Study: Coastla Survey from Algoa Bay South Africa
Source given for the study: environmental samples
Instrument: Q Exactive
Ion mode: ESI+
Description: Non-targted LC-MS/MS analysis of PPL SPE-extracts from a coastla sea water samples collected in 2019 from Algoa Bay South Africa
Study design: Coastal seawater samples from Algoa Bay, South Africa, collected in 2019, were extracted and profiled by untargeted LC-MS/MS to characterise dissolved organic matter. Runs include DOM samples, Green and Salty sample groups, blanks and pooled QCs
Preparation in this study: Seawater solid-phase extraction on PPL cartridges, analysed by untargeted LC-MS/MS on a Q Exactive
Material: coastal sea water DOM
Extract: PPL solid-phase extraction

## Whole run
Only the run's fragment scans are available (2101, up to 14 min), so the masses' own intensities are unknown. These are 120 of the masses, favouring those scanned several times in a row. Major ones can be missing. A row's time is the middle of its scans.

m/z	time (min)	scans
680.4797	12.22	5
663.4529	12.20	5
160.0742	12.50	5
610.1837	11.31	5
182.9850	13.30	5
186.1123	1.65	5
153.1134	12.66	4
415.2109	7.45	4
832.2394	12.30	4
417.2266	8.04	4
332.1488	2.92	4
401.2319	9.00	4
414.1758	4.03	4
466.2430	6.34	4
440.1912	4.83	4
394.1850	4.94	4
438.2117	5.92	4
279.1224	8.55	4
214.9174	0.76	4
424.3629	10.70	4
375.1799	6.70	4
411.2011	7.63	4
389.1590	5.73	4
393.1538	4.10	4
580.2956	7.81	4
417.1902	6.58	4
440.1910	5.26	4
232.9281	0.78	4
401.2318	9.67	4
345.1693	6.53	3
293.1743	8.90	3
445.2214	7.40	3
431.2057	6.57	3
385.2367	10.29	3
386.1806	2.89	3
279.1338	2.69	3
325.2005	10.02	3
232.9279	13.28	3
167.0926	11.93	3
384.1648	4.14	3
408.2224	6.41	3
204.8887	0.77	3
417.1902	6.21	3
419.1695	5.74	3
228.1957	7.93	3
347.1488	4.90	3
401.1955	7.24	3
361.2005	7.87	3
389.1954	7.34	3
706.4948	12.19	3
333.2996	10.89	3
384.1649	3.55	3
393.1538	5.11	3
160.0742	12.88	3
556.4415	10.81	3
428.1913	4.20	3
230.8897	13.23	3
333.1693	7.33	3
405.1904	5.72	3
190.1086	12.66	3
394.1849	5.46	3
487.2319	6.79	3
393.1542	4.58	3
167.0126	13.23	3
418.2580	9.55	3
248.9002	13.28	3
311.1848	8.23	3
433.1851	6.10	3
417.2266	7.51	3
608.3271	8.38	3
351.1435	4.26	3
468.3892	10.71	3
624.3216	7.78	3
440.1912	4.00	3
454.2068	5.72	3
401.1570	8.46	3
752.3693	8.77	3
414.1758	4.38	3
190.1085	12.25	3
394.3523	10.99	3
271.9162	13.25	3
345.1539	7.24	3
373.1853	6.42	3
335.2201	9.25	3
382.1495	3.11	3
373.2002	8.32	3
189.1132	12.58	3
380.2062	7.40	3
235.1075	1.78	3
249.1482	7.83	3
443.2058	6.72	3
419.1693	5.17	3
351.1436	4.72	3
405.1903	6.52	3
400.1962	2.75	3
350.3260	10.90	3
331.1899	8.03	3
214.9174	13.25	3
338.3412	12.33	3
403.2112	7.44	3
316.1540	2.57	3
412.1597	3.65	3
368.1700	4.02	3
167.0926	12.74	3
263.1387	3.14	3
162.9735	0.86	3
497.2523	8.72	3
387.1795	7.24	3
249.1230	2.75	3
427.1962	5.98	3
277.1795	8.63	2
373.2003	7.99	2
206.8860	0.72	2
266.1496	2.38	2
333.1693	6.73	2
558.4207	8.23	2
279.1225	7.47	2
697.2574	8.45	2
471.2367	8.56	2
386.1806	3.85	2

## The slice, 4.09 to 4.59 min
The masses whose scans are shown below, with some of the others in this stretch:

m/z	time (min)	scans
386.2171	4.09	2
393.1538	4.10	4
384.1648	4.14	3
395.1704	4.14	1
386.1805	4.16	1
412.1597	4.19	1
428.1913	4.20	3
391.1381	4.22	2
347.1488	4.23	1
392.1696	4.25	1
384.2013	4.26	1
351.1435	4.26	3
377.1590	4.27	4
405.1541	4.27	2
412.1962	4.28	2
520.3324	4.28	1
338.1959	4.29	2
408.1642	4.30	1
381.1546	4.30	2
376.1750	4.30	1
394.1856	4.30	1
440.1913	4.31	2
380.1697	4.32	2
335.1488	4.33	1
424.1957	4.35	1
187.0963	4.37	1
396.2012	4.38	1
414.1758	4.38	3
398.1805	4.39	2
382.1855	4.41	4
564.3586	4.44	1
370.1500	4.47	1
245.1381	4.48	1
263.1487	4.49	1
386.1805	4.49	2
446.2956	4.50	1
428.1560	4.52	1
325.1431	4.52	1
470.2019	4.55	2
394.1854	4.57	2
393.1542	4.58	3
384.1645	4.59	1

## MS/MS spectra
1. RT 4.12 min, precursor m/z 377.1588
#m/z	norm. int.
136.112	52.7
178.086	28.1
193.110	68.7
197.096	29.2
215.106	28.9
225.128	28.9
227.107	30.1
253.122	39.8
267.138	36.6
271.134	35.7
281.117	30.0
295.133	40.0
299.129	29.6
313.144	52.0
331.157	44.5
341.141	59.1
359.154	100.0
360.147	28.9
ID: Likely formula C20H24O7 ([M+H]+, ion C20H25O7+). Estimated probability 0.93.
Peak assignments:
- 313.144 = C19H21O4+ loss of CH2O2 + H2O
- 299.129 = C18H19O4+ loss of C2H6O3
- 295.133 = C19H19O3+
- 281.117 = C18H17O3+
- 271.134 = C17H19O3+
- 267.138 = C18H19O2+
- 253.122 = C17H17O2+
- 227.107 = C15H15O2+
- 225.128 = C16H17O+
- 197.096 = C14H13O+

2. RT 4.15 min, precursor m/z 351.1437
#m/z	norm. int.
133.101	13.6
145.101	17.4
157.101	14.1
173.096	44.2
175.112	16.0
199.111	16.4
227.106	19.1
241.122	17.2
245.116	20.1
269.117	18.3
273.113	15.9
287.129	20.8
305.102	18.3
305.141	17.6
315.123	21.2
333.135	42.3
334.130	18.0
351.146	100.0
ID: Likely formula C18H22O7 ([M+H]+, ion C18H23O7+). Estimated probability 0.92.
Peak assignments:
- 351.146 = C18H23O7+ (precursor)
- 315.123 = C18H19O5+ loss of 2 H2O
- 305.102 = C16H17O6+ loss of C2H6O
- 287.129 = C17H19O4+ loss of CH2O2 + H2O
- 273.113 = C16H17O4+ loss of C2H6O3
- 269.117 = C17H17O3+
- 241.122 = C16H17O2+
- 227.106 = C15H15O2+
- 199.111 = C14H15O+
- 175.112 = C12H15O+
- 173.096 = C12H13O+
- 157.101 = C12H13+
- 145.101 = C11H13+
- 133.101 = C10H13+
Structure candidates for C18H22O7 [M+H]+, most likely first:
- CC(C)c1oc(=O)cc2c1C(O)C1OC(=O)C3CC(O)C(O)C2(C)C31: 7%
- CCc1oc(=O)cc2c1CC1OC(=O)C3(C)C(O)C(O)C(O)C2(C)C13: 5%
- CC1C(=O)OC2CC34C5CC(C(C)(C)C)C3C(=O)OC4(C(=O)O5)C21O: 3%
- not listed: 85%

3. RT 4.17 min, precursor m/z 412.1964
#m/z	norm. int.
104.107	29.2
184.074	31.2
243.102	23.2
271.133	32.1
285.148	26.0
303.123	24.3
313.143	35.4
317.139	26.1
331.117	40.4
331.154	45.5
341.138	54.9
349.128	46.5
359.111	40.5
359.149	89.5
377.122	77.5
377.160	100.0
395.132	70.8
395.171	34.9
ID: Neutral losses: NH3 to 395.171, H2O + NH3 to 377.160. By mass alone: 104.107 C5H14NO+. Often a marker: 104.107 (choline); isomers are possible. No confident formula. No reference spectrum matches.

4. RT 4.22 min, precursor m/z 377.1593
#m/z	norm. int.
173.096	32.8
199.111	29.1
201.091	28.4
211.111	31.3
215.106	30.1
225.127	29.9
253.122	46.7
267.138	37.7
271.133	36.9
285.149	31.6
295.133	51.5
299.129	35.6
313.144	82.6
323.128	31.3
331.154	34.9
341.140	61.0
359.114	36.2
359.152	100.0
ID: Neutral losses: 2 H2O to 341.140, CH2O2 to 331.154, 3 H2O to 323.128, CH2O2 + H2O to 313.144. No confident formula. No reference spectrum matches.

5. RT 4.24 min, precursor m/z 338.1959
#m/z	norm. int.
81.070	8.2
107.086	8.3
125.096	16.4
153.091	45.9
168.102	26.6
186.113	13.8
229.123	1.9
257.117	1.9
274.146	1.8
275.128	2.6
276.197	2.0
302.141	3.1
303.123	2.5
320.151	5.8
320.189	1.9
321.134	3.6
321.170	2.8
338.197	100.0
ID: Likely formula C18H27NO5 ([M+H]+, ion C18H28NO5+). Estimated probability 0.85.
Peak assignments:
- 338.197 = C18H28NO5+ (precursor)
- 321.170 = C18H25O5+ loss of NH3
- 276.197 = C17H26NO2+ loss of CH2O3
- 275.128 = C16H19O4+
- 257.117 = C16H17O3+
- 229.123 = C15H17O2+
- 186.113 = C9H16NO3+
- 168.102 = C9H14NO2+
- 153.091 = C9H13O2+
- 125.096 = C8H13O+
- 107.086 = C8H11+
- 81.070 = C6H9+

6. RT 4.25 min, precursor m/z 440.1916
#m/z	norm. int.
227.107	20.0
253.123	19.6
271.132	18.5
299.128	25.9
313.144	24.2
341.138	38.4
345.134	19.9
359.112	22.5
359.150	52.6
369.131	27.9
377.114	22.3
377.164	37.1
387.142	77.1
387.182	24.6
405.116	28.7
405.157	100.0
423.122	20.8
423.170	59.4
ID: Composition C21H30NO9+; not identified further. This scan alone may not settle the call.

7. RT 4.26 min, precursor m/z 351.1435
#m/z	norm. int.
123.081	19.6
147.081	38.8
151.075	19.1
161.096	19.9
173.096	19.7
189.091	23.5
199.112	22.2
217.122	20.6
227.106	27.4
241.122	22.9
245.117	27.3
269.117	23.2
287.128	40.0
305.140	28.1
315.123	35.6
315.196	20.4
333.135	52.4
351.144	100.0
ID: Likely formula C18H22O7 ([M+H]+, ion C18H23O7+). Estimated probability 0.84.
Peak assignments:
- 351.144 = C18H23O7+ (precursor)
- 315.123 = C18H19O5+ loss of 2 H2O
- 305.140 = C17H21O5+ loss of CH2O2
- 287.128 = C17H19O4+ loss of CH2O2 + H2O
- 269.117 = C17H17O3+
- 241.122 = C16H17O2+
- 227.106 = C15H15O2+
- 217.122 = C14H17O2+
- 199.112 = C14H15O+
- 189.091 = C12H13O2+
- 173.096 = C12H13O+
- 161.096 = C11H13O+
- 151.075 = C9H11O2+
- 147.081 = C10H11O+
- 123.081 = C8H11O+
Structure candidates for C18H22O7 [M+H]+, most likely first:
- CCc1oc(=O)cc2c1CC1OC(=O)C3(C)C(O)C(O)C(O)C2(C)C13: 19%
- CC1C(=O)OC2CC34C5CC(C(C)(C)C)C3C(=O)OC4(C(=O)O5)C21O: 7%
- not listed: 74%

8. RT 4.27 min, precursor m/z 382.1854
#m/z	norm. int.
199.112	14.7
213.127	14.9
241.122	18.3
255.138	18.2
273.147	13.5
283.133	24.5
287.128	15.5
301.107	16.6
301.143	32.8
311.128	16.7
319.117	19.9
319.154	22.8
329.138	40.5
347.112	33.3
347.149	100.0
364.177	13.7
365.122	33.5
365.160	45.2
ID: Composition C19H28NO7+; not identified further. Estimated probability 1.00.
Peak assignments:
- 365.160 = C19H25O7+ loss of NH3
- 347.149 = C19H23O6+ loss of H2O + NH3
- 329.138 = C19H21O5+ loss of 2 H2O + NH3
- 319.154 = C18H23O5+ loss of CH5NO2
- 319.117 = C17H19O6+
- 311.128 = C19H19O4+
- 301.143 = C18H21O4+
- 301.107 = C17H17O5+
- 287.128 = C17H19O4+
- 283.133 = C18H19O3+
- 255.138 = C17H19O2+
- 241.122 = C16H17O2+
- 213.127 = C15H17O+
- 199.112 = C14H15O+

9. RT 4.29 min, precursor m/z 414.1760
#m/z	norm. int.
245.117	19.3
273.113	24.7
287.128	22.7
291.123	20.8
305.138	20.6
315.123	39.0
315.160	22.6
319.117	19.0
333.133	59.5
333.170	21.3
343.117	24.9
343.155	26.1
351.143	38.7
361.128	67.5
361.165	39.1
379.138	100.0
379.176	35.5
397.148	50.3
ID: Likely formula C19H24O9 ([M+NH4]+, ion C19H28NO9+). Estimated probability 0.95.
Peak assignments:
- 343.117 = C19H19O6+
- 333.133 = C18H21O6+
- 319.117 = C17H19O6+
- 315.123 = C18H19O5+
- 305.138 = C17H21O5+
- 291.123 = C16H19O5+
- 287.128 = C17H19O4+
- 273.113 = C16H17O4+
- 245.117 = C15H17O3+

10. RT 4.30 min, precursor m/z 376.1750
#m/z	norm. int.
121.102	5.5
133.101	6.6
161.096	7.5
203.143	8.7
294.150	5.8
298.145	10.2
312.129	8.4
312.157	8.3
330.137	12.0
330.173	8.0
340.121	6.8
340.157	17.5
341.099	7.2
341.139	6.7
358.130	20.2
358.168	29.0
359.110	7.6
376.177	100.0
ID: Ion formula probably C20H26NO6+. Estimated probability 0.84.
Peak assignments:
- 376.177 = C20H26NO6+ (precursor)
- 341.139 = C20H21O5+ loss of H2O + NH3
- 312.157 = C16H24O6+•
- 294.150 = C19H20NO2+
- 203.143 = C14H19O+
- 161.096 = C11H13O+
- 133.101 = C10H13+
- 121.102 = C9H13+

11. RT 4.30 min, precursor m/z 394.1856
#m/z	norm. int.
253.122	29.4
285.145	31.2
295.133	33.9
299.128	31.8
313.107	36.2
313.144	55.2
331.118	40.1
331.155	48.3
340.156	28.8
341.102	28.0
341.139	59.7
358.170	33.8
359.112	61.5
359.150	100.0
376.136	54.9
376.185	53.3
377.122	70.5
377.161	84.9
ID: Likely formula C20H24O7 ([M+NH4]+, ion C20H28NO7+). Estimated probability 0.93.
Peak assignments:
- 377.161 = C20H25O7+ loss of NH3
- 359.150 = C20H23O6+ loss of H2O + NH3
- 341.139 = C20H21O5+ loss of 2 H2O + NH3
- 331.155 = C19H23O5+ loss of CH5NO2
- 331.118 = C18H19O6+
- 313.144 = C19H21O4+
- 313.107 = C18H17O5+
- 299.128 = C18H19O4+
- 295.133 = C19H19O3+
- 253.122 = C17H17O2+

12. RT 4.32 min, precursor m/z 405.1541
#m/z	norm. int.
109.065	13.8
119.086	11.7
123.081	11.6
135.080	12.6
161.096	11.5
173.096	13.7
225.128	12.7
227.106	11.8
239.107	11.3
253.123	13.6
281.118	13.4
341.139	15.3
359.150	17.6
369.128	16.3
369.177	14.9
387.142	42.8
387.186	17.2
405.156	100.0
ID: Composition C21H25O8+; not identified further. Estimated probability 0.97.
Peak assignments:
- 405.156 = C21H25O8+ (precursor)
- 359.150 = C20H23O6+ loss of CH2O2
- 341.139 = C20H21O5+ loss of CH2O2 + H2O
- 281.118 = C18H17O3+
- 253.123 = C17H17O2+
- 239.107 = C16H15O2+
- 225.128 = C16H17O+
- 173.096 = C12H13O+
- 161.096 = C11H13O+
- 135.080 = C9H11O+
- 123.081 = C8H11O+
- 119.086 = C9H11+
- 109.065 = C7H9O+

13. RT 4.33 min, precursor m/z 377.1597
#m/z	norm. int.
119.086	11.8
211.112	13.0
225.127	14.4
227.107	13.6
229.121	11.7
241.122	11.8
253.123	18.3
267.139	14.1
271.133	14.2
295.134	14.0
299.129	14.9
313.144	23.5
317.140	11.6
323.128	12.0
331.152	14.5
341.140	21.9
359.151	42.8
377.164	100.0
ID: Neutral losses: 2 H2O to 341.140, 3 H2O to 323.128, C2H4O2 to 317.140, CH2O2 + H2O to 313.144. By mass alone: 119.086 C9H11+. No confident formula. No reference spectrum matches.

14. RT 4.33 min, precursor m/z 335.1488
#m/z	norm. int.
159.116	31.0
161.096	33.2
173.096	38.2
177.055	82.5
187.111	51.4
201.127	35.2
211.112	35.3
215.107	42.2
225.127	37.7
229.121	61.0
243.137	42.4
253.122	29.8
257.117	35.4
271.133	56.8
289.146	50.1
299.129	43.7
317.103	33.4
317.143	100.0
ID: Neutral losses: 2 H2O to 299.129, CH2O2 + H2O to 271.133, C6H10O5 to 173.096, C6H8O6 to 159.116. By mass alone: 161.096 C11H13O+. No confident formula. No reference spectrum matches.

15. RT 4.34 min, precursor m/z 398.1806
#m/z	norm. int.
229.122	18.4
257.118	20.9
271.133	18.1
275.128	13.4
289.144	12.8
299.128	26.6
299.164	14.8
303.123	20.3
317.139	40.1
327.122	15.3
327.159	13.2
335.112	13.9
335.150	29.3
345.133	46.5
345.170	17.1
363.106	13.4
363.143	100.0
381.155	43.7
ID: Likely formula C19H24O8 ([M+NH4]+, ion C19H28NO8+). Estimated probability 0.97.
Peak assignments:
- 381.155 = C19H25O8+ loss of NH3
- 363.143 = C19H23O7+ loss of H2O + NH3
- 345.133 = C19H21O6+ loss of 2 H2O + NH3
- 335.150 = C18H23O6+ loss of CH5NO2
- 327.122 = C19H19O5+
- 317.139 = C18H21O5+
- 303.123 = C17H19O5+
- 299.128 = C18H19O4+
- 289.144 = C17H21O4+
- 275.128 = C16H19O4+
- 271.133 = C17H19O3+
- 257.118 = C16H17O3+
- 229.122 = C15H17O2+

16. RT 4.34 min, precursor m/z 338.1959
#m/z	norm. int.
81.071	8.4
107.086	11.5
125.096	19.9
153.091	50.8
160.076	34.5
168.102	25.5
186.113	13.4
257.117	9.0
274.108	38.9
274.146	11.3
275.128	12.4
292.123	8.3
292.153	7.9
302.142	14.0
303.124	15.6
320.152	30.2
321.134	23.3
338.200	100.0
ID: By mass alone: 160.076 C10H10NO+, 125.096 C8H13O+, 107.086 C8H11+. No confident formula. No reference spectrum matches.

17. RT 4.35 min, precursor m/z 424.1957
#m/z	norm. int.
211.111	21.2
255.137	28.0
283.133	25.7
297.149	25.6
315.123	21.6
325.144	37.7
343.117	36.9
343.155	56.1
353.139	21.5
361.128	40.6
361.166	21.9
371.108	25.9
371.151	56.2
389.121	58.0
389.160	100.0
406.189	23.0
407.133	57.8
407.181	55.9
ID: Likely formula C21H26O8 ([M+NH4]+, ion C21H30NO8+). Estimated probability 0.88.
Peak assignments:
- 389.160 = C21H25O7+ loss of H2O + NH3
- 371.151 = C21H23O6+ loss of 2 H2O + NH3
- 361.166 = C20H25O6+ loss of CH5NO2
- 361.128 = C19H21O7+
- 353.139 = C21H21O5+
- 343.155 = C20H23O5+
- 325.144 = C20H21O4+
- 315.123 = C18H19O5+
- 297.149 = C19H21O3+
- 283.133 = C18H19O3+

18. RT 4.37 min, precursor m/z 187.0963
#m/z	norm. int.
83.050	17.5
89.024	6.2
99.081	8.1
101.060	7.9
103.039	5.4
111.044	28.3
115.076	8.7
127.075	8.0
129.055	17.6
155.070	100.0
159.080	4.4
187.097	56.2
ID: Likely formula C9H14O4 ([M+H]+, ion C9H15O4+). Estimated probability 0.75.
Peak assignments:
- 187.097 = C9H15O4+ (precursor)
- 155.070 = C8H11O3+ loss of CH4O
- 129.055 = C6H9O3+ loss of C3H6O
- 127.075 = C7H11O2+ loss of C2H4O2
- 115.076 = C6H11O2+ loss of C3H4O2
- 111.044 = C6H7O2+ loss of C3H8O2
- 103.039 = C4H7O3+ loss of C5H8O
- 101.060 = C5H9O2+ loss of C4H6O2
- 99.081 = C6H11O+ loss of C3H4O3
- 89.024 = C3H5O3+ loss of C6H10O
- 83.050 = C5H7O+

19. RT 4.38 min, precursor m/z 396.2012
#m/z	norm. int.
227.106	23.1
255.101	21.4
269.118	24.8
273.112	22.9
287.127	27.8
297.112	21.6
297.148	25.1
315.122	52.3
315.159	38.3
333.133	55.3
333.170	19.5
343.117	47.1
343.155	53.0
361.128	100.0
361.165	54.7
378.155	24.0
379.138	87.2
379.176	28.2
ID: Likely formula C20H26O7 ([M+NH4]+, ion C20H30NO7+). Estimated probability 0.96.
Peak assignments:
- 379.176 = C20H27O7+ loss of NH3
- 361.165 = C20H25O6+ loss of H2O + NH3
- 343.155 = C20H23O5+ loss of 2 H2O + NH3
- 333.170 = C19H25O5+ loss of CH5NO2
- 333.133 = C18H21O6+
- 315.159 = C19H23O4+
- 315.122 = C18H19O5+
- 297.148 = C19H21O3+
- 297.112 = C18H17O4+
- 287.127 = C17H19O4+
- 269.118 = C17H17O3+

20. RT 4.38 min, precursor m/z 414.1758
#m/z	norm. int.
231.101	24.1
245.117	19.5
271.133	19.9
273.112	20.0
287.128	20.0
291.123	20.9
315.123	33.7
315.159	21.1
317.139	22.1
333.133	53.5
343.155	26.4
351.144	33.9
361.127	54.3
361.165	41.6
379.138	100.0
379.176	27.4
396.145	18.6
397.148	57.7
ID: Likely formula C19H24O9 ([M+NH4]+, ion C19H28NO9+). Estimated probability 0.94.
Peak assignments:
- 351.144 = C18H23O7+ loss of CH5NO2
- 333.133 = C18H21O6+
- 317.139 = C18H21O5+
- 315.123 = C18H19O5+
- 291.123 = C16H19O5+
- 287.128 = C17H19O4+
- 273.112 = C16H17O4+
- 271.133 = C17H19O3+
- 245.117 = C15H17O3+
- 231.101 = C14H15O3+

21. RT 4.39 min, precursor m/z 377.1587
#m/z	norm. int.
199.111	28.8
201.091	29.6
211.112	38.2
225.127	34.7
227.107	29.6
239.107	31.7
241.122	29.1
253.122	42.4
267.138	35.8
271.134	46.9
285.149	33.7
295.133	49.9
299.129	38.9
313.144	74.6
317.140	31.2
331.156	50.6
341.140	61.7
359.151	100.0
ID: Neutral losses: CH2O2 + H2O to 313.144. No confident formula. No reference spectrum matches.

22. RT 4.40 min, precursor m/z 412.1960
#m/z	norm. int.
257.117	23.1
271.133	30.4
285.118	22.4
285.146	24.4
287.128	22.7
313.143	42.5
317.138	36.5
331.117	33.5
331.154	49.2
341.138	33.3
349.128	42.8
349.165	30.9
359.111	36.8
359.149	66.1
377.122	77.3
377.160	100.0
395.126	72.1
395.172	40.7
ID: Likely formula C20H26O8 ([M+NH4]+, ion C20H30NO8+). Estimated probability 0.97.
Peak assignments:
- 395.172 = C20H27O8+ loss of NH3
- 377.160 = C20H25O7+ loss of H2O + NH3
- 359.149 = C20H23O6+ loss of 2 H2O + NH3
- 349.165 = C19H25O6+ loss of CH5NO2
- 349.128 = C18H21O7+
- 341.138 = C20H21O5+
- 331.154 = C19H23O5+
- 331.117 = C18H19O6+
- 317.138 = C18H21O5+
- 313.143 = C19H21O4+
- 287.128 = C17H19O4+
- 271.133 = C17H19O3+

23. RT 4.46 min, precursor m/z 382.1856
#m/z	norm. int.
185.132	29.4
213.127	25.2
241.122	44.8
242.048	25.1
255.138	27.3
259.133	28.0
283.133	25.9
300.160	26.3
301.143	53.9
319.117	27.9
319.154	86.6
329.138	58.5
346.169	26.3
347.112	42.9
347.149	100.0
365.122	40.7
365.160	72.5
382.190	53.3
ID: Neutral losses: NH3 to 365.160, H2O + NH3 to 347.149. Formula candidates: C19H28NO7+ 0.89. The first would be C19H24O7 as [M+NH4]+. If C19H28NO7+: fragment formulas: 365.160 C19H25O7+, 347.149 C19H23O6+, 329.138 C19H21O5+, 319.154 C18H23O5+, 301.143 C18H21O4+, 300.160 C18H22NO3+, 283.133 C18H19O3+, 259.133 C16H19O3+, 255.138 C17H19O2+, 241.122 C16H17O2+, 213.127 C15H17O+, 185.132 C14H17+. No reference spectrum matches.

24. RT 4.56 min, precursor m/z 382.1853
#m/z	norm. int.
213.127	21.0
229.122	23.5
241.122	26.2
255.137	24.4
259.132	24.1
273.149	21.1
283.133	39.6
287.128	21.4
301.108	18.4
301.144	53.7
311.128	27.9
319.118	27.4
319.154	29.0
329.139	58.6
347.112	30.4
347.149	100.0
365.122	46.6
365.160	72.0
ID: Likely formula C19H24O7 ([M+NH4]+, ion C19H28NO7+). Estimated probability 0.95.
Peak assignments:
- 365.160 = C19H25O7+ loss of NH3
- 347.149 = C19H23O6+ loss of H2O + NH3
- 329.139 = C19H21O5+ loss of 2 H2O + NH3
- 319.154 = C18H23O5+ loss of CH5NO2
- 319.118 = C17H19O6+
- 311.128 = C19H19O4+
- 301.144 = C18H21O4+
- 301.108 = C17H17O5+
- 287.128 = C17H19O4+
- 283.133 = C18H19O3+
- 273.149 = C17H21O3+
- 259.132 = C16H19O3+
- 255.137 = C17H19O2+
- 241.122 = C16H17O2+
- 229.122 = C15H17O2+
- 213.127 = C15H17O+

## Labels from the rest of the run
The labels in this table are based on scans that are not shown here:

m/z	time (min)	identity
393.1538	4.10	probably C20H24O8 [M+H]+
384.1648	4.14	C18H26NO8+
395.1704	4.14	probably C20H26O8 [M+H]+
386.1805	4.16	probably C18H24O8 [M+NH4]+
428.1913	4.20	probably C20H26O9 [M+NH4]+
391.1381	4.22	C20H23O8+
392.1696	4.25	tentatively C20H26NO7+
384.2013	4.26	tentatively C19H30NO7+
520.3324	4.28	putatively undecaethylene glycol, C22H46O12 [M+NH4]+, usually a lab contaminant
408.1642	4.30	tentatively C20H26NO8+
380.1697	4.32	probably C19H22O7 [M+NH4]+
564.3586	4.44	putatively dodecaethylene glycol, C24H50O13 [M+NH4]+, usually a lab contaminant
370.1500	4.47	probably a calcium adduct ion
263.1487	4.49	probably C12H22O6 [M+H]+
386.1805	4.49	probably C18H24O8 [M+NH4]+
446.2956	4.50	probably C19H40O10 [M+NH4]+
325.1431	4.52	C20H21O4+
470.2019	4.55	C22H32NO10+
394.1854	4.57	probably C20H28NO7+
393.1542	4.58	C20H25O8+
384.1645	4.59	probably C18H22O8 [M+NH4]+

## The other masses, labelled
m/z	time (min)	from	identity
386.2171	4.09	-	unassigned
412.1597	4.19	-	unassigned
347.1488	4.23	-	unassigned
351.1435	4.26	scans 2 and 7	probably C18H22O7 [M+H]+
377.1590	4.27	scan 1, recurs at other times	probably C20H24O7 [M+H]+ (perhaps background, or a peak's tail)
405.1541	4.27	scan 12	C21H25O8+
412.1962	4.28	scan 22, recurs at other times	probably C20H26O8 [M+NH4]+ (perhaps background, or a peak's tail)
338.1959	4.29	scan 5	probably C18H27NO5 [M+H]+
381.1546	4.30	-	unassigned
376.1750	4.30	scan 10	tentatively C20H26NO6+
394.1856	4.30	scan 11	probably C20H24O7 [M+NH4]+
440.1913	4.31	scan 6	probably C21H30NO9+
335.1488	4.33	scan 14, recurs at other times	unassigned (perhaps background, or a peak's tail)
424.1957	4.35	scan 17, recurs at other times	probably C21H26O8 [M+NH4]+ (perhaps background, or a peak's tail)
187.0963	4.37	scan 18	probably C9H14O4 [M+H]+
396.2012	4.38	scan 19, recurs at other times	probably C20H26O7 [M+NH4]+ (perhaps background, or a peak's tail)
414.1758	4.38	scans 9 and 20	probably C19H24O9 [M+NH4]+
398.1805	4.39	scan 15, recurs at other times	probably C19H24O8 [M+NH4]+ (perhaps background, or a peak's tail)
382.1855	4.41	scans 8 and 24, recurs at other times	probably C19H24O7 [M+NH4]+ (perhaps background, or a peak's tail)
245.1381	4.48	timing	probably [M+H-H2O]+ of the molecule that gives 263.1487 (C12H22O6)
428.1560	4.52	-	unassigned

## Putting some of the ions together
- At 4.49 min, 2 masses probably come from one molecule, C12H22O6: 263.1487 [M+H]+ and 245.1381 [M+H-H2O]+.